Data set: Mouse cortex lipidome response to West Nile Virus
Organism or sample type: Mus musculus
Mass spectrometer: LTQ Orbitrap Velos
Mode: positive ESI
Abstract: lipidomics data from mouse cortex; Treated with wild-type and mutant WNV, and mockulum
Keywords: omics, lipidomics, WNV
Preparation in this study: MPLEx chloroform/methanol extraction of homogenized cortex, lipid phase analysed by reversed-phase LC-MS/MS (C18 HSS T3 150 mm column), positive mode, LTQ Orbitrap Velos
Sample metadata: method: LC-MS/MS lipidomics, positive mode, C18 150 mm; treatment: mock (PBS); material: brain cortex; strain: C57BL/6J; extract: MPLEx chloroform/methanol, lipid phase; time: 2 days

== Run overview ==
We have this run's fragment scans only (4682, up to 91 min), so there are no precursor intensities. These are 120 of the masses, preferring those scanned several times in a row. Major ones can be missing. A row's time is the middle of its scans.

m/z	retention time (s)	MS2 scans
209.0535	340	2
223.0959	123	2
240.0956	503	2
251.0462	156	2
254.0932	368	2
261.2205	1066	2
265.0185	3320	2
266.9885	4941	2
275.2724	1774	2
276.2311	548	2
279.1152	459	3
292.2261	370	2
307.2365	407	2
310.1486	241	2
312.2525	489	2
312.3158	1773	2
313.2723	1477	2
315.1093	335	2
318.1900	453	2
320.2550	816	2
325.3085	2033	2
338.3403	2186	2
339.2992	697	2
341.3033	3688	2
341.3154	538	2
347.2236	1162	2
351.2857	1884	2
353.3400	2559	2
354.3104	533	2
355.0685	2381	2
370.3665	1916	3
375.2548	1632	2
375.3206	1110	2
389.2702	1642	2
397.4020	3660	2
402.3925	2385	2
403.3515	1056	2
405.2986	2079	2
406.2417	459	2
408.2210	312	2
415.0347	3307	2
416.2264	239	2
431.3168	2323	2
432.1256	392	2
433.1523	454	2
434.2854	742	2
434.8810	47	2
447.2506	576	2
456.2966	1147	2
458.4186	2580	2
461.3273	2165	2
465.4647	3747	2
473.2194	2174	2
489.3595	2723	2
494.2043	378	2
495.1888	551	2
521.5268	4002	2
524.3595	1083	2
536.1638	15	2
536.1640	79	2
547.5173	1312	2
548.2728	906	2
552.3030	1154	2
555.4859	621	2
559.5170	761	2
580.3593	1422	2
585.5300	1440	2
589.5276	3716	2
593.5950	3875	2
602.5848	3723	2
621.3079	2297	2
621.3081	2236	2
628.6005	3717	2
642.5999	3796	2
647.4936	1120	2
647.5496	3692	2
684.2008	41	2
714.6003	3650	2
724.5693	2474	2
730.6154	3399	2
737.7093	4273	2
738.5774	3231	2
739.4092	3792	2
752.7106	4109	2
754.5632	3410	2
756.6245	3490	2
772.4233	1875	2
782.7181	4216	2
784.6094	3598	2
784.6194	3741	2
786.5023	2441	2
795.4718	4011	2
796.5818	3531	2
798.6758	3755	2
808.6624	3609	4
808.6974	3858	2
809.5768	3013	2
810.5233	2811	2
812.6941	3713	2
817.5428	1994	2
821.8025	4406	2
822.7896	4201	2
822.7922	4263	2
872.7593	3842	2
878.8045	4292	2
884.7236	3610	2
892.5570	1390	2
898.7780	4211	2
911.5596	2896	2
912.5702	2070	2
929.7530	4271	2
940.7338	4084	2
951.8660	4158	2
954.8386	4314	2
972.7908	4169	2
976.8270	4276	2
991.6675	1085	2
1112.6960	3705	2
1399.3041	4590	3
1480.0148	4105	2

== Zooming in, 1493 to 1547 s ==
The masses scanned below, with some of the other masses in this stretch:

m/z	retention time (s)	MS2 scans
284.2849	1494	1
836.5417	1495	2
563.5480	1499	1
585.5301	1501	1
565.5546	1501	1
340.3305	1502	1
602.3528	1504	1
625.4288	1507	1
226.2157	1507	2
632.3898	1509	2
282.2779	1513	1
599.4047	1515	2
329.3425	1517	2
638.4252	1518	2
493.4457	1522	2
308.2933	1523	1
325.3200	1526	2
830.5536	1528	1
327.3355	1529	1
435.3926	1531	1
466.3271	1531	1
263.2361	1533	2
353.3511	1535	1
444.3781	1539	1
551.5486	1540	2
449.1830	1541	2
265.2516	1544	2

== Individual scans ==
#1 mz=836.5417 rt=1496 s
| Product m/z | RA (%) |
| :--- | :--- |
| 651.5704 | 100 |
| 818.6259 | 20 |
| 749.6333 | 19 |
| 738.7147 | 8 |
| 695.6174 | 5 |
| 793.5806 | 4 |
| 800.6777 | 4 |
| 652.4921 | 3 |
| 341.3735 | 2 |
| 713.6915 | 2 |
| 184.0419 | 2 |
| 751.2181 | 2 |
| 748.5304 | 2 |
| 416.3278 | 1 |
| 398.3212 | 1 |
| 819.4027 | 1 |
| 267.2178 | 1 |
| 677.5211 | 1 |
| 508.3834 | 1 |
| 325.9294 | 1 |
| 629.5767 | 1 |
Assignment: Ion formula probably C46H79NO10P+. A better scan would help confirm this. Estimated probability 0.70.
Assigned peaks: 651.5704 = C44H75O3+

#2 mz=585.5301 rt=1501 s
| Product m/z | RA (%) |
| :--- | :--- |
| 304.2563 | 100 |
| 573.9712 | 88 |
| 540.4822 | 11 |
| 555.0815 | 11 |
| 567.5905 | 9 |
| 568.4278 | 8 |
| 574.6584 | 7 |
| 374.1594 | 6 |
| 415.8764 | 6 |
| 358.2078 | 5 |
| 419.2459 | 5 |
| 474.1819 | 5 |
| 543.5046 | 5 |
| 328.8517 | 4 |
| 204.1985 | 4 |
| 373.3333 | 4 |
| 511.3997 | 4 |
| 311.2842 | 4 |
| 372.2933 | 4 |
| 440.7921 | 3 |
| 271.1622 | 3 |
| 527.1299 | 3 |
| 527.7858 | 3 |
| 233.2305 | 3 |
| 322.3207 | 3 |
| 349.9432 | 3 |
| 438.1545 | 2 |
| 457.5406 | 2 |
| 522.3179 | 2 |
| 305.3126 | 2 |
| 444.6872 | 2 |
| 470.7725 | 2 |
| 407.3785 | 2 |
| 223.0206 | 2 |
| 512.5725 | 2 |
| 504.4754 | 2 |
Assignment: Ion formula C36H70N2NaO2+; adduct and structure open. Another ion of the same compound would help confirm this. Some main peaks are unassigned, so the spectrum may be mixed.

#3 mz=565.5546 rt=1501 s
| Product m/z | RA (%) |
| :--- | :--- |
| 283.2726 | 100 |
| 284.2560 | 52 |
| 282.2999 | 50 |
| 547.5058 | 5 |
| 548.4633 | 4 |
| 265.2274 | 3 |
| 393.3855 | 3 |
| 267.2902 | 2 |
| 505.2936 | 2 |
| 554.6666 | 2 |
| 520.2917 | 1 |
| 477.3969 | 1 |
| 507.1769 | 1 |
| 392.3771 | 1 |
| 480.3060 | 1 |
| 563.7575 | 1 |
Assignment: Ion formula probably C36H71N2O2+. What was isolated is the M+2 isotope of that ion.

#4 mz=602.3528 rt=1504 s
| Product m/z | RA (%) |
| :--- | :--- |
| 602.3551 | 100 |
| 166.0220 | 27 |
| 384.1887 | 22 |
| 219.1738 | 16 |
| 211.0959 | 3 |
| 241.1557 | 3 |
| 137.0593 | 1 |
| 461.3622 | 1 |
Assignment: [M+Na]+ of C34H49N3O5, probably Cn1c(=O)n(Cc2cc(C(C)(C)C)c(O)c(C(C)(C)C)c2)c(=O)n(Cc2cc(C(C)(C)C)c(O)c(C(C)(C)C)c2)c1=O. Estimated probability 0.77. Likely class: Benzene and substituted derivatives.
Possible structures for C34H49N3O5 [M+Na]+ (probability): Cn1c(=O)n(Cc2cc(C(C)(C)C)c(O)c(C(C)(C)C)c2)c(=O)n(Cc2cc(C(C)(C)C)c(O)c(C(C)(C)C)c2)c1=O (0.77); not listed (0.23)
Assigned peaks: 602.3551 = precursor; 384.1887 = C19H27N3NaO4+; 241.1557 = C15H22NaO+; 219.1738 = C15H23O+ (piece *Cc1cc(C(C)(C)C)c(O)c(C(C)(C)C)c1); 211.0959 = C11H15O4+; 166.0220 = C4H5N3NaO3+

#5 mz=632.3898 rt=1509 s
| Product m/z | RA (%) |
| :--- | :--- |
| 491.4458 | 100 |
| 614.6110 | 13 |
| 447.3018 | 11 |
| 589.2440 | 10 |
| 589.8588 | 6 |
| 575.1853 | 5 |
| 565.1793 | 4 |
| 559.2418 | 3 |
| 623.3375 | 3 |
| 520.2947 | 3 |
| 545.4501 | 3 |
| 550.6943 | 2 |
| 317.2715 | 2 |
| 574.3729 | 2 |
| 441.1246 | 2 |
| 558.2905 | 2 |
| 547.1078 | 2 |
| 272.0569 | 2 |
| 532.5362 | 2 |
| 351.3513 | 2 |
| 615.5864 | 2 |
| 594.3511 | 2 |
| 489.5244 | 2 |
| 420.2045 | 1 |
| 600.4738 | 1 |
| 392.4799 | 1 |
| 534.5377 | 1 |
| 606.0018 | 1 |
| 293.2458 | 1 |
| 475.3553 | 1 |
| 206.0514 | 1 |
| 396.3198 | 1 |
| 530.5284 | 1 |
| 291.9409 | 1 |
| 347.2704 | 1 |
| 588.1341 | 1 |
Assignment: Ion formula C32H59NO9P+; adduct and structure open. A better scan would help confirm this.

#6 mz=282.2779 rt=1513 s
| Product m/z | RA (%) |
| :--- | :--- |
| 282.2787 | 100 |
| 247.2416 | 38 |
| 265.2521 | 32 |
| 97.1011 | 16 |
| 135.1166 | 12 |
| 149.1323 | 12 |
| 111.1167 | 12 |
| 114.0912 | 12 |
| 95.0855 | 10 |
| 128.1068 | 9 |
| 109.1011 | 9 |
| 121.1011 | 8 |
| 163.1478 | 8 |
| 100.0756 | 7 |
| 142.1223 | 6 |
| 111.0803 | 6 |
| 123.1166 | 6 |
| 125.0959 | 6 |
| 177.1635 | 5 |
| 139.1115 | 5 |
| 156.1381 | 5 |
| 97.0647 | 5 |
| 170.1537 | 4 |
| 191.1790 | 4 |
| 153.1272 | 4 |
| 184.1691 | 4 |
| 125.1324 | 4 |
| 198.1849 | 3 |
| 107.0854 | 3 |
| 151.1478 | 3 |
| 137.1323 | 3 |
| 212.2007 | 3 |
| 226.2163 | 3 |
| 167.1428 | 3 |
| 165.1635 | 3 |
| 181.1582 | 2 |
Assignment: A weak lead: FA 18:1 amide, C18H35NO, [M+H]+. Estimated probability 0.53.
Assigned peaks: 282.2787 = precursor; 265.2521 = C18H33O+; 247.2416 = C18H31+; 226.2163 = C14H28NO+; 212.2007 = C13H26NO+; 198.1849 = C12H24NO+; 184.1691 = C11H22NO+; 181.1582 = C12H21O+; 170.1537 = C10H20NO+; 167.1428 = C11H19O+; 165.1635 = C12H21+; 156.1381 = C9H18NO+; 153.1272 = C10H17O+; 151.1478 = C11H19+; 149.1323 = C11H17+; 142.1223 = C8H16NO+; 139.1115 = C9H15O+; 137.1323 = C10H17+; 135.1166 = C10H15+; 128.1068 = C7H14NO+; 125.1324 = C9H17+; 125.0959 = C8H13O+; 123.1166 = C9H15+; 121.1011 = C9H13+; 114.0912 = C6H12NO+; 111.1167 = C8H15+; 111.0803 = C7H11O+; 109.1011 = C8H13+; 107.0854 = C8H11+; 100.0756 = C5H10NO+; 97.1011 = C7H13+; 97.0647 = C6H9O+; 95.0855 = C7H11+

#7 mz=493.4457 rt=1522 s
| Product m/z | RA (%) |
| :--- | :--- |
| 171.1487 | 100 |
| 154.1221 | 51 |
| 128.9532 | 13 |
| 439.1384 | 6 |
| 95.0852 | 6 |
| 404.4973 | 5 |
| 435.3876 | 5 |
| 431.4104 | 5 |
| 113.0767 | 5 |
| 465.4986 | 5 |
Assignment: Low-mass fragments fit 171.1487 C9H19N2O+, 154.1221 C9H16NO+, 95.0852 C7H11+. Ranked ion formulas (unconfirmed): C29H57N4O2+ 0.36. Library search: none.

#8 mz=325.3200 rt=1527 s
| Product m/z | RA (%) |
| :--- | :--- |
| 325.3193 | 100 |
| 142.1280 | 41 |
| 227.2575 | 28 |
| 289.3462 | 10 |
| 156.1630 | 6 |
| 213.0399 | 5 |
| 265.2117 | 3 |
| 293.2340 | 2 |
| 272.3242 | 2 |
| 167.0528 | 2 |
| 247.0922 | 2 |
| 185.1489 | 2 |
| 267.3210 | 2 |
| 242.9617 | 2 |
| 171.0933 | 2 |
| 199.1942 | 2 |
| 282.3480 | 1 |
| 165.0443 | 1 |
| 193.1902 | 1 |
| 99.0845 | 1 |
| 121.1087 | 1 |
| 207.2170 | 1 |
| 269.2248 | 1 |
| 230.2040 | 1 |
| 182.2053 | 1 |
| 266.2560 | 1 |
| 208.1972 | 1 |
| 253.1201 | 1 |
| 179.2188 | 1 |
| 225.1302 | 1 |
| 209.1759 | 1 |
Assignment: Ion formula C20H41N2O+; adduct and structure open. A better scan would help confirm this.

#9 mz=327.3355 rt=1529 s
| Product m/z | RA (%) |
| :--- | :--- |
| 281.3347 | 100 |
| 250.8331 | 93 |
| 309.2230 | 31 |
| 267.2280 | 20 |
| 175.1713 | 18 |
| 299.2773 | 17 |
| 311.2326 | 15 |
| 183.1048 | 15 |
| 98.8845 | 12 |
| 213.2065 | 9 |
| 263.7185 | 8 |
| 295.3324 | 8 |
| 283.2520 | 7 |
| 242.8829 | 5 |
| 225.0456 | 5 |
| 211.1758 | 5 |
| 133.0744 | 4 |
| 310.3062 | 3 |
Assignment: Ion formula C20H43N2O+; adduct and structure open. A better scan would help confirm this. Some main peaks are unassigned, so the spectrum may be mixed.

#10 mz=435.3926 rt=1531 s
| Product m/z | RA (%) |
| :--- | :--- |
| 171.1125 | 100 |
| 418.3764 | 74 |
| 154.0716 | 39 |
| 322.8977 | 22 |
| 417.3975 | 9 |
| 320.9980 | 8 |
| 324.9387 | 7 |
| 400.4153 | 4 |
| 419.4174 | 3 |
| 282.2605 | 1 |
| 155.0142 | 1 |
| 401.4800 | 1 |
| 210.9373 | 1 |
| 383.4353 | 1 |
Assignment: Ion formula C27H51N2O2+; adduct and structure open. A better scan would help confirm this. Some main peaks are unassigned, so the spectrum may be mixed.

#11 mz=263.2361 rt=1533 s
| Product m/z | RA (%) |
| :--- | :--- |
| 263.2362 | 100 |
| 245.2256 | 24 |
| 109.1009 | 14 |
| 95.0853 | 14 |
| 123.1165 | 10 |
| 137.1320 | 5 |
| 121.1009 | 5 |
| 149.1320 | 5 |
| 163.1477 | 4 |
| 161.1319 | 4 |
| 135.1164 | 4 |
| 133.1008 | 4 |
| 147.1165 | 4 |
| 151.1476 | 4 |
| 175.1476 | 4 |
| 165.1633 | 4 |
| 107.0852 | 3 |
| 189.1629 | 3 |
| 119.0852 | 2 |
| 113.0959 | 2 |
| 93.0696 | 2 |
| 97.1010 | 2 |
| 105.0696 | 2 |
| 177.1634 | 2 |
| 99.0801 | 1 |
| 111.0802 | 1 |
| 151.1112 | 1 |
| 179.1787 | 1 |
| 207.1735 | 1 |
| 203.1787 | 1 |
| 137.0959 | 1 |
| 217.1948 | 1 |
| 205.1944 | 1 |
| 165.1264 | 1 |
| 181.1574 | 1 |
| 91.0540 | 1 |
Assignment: Ion formula C18H31O+; adduct and structure open. Estimated probability 1.00. Likely class: Fatty Acyls.
Assigned peaks: 263.2362 = precursor; 245.2256 = C18H29+; 217.1948 = C16H25+; 207.1735 = C14H23O+; 205.1944 = C15H25+; 203.1787 = C15H23+; 189.1629 = C14H21+; 179.1787 = C13H23+; 177.1634 = C13H21+; 175.1476 = C13H19+; 165.1633 = C12H21+; 163.1477 = C12H19+; 161.1319 = C12H17+; 151.1476 = C11H19+; 151.1112 = C10H15O+; 149.1320 = C11H17+; 147.1165 = C11H15+; 137.1320 = C10H17+; 137.0959 = C9H13O+; 135.1164 = C10H15+; 133.1008 = C10H13+; 123.1165 = C9H15+; 121.1009 = C9H13+; 119.0852 = C9H11+; 113.0959 = C7H13O+; 111.0802 = C7H11O+; 109.1009 = C8H13+; 107.0852 = C8H11+; 105.0696 = C8H9+; 99.0801 = C6H11O+; 97.1010 = C7H13+; 95.0853 = C7H11+; 93.0696 = C7H9+

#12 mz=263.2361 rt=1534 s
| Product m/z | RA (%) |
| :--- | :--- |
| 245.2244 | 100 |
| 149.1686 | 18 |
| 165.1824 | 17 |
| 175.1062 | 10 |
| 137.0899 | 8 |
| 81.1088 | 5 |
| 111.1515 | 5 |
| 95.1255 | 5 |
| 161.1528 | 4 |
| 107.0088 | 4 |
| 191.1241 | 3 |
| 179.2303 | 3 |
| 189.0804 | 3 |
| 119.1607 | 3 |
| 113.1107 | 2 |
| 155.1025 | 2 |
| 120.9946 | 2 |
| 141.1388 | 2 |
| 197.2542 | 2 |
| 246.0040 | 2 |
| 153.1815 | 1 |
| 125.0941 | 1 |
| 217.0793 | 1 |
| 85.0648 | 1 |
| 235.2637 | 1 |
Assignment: Ion formula C18H31O+; adduct and structure open. A better scan would help confirm this.

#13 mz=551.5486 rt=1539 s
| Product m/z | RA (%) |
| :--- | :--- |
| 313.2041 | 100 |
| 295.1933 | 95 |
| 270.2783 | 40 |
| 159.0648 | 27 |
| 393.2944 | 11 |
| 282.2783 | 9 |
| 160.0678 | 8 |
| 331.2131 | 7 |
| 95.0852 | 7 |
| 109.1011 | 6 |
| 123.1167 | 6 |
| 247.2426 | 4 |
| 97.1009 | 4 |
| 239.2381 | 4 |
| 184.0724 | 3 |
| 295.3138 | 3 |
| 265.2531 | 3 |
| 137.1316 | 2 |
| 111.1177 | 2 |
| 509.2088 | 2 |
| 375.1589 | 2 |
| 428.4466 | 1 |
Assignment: Low-mass fragments fit 159.0648 C7H11O4+, 123.1167 C9H15+, 109.1011 C8H13+, 95.0852 C7H11+. No formula scored well. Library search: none.

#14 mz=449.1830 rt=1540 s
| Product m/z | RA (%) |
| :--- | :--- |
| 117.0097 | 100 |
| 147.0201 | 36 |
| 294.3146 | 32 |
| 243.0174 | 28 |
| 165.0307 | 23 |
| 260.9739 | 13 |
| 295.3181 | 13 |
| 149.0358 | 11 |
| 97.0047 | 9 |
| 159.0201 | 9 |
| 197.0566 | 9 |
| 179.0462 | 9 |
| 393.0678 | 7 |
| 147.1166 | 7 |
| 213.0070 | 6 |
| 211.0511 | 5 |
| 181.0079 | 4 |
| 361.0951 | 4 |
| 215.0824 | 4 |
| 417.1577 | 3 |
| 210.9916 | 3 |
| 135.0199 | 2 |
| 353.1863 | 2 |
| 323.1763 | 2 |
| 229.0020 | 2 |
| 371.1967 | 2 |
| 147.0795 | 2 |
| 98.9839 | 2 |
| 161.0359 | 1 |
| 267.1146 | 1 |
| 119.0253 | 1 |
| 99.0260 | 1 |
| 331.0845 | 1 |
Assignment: Ion formula probably C20H35O7P2+. Estimated probability 0.58.
Assigned peaks: 361.0951 = C15H23O6P2+; 243.0174 = C6H13O6P2+; 215.0824 = C10H16O3P+; 213.0070 = C5H11O5P2+; 211.0511 = C10H12O3P+; 179.0462 = C6H12O4P+; 165.0307 = C5H10O4P+; 159.0201 = C6H8O3P+; 149.0358 = C5H10O3P+; 147.1166 = C11H15+; 147.0201 = C5H8O3P+; 97.0047 = CH6O3P+

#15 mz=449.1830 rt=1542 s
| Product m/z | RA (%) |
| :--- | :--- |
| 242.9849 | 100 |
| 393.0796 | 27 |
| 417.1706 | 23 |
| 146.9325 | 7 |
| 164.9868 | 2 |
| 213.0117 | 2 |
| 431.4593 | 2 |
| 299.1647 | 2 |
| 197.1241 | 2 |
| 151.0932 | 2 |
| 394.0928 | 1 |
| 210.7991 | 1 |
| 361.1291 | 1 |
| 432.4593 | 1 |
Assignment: Ranked ion formulas (unconfirmed): C21H29N4O5S+ 0.09. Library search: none.

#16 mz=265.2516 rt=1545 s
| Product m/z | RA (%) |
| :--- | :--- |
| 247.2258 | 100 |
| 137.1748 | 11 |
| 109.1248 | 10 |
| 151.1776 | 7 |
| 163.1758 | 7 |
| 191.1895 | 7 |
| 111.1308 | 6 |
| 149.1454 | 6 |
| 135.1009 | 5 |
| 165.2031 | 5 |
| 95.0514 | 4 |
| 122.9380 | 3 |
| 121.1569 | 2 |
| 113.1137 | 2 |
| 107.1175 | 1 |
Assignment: Ion formula C18H33O+; adduct and structure open. A better scan would help confirm this. Some main peaks are unassigned, so the spectrum may be mixed.

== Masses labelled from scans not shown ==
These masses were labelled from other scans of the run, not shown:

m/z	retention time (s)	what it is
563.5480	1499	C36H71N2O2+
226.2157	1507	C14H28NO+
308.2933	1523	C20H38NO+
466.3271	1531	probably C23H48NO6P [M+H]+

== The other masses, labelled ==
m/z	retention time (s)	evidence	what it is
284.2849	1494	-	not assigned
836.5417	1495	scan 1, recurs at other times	tentatively C46H79NO10P+ (perhaps background, or a peak's tail)
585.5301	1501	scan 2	probably C36H70N2NaO2+ (the spectrum may be mixed)
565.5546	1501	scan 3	perhaps an isotope peak of C36H71N2O2+
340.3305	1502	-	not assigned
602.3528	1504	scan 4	likely Cn1c(=O)n(Cc2cc(C(C)(C)C)c(O)c(C(C)(C)C)c2)c(=O)n(Cc2cc(C(C)(C)C)c(O)c(C(C)(C)C)c2)c1=O, C34H49N3O5 [M+Na]+, usually a lab contaminant
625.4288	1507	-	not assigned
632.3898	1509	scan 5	probably C32H59NO9P+
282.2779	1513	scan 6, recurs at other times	tentatively FA 18:1 amide, C18H35NO [M+H]+, usually a lab contaminant (perhaps background, or a peak's tail)
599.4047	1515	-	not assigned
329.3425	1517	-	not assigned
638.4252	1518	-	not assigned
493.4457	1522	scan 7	not assigned
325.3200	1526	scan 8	probably C20H41N2O+
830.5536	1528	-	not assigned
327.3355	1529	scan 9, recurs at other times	probably C20H43N2O+ (the spectrum may be mixed) (perhaps background, or a peak's tail)
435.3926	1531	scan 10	probably C27H51N2O2+ (the spectrum may be mixed)
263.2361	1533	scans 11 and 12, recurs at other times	C18H31O+ (perhaps background, or a peak's tail)
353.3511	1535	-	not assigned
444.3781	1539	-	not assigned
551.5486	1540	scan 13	not assigned
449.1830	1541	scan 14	tentatively C20H35O7P2+
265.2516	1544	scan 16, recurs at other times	probably C18H33O+ (the spectrum may be mixed) (perhaps background, or a peak's tail)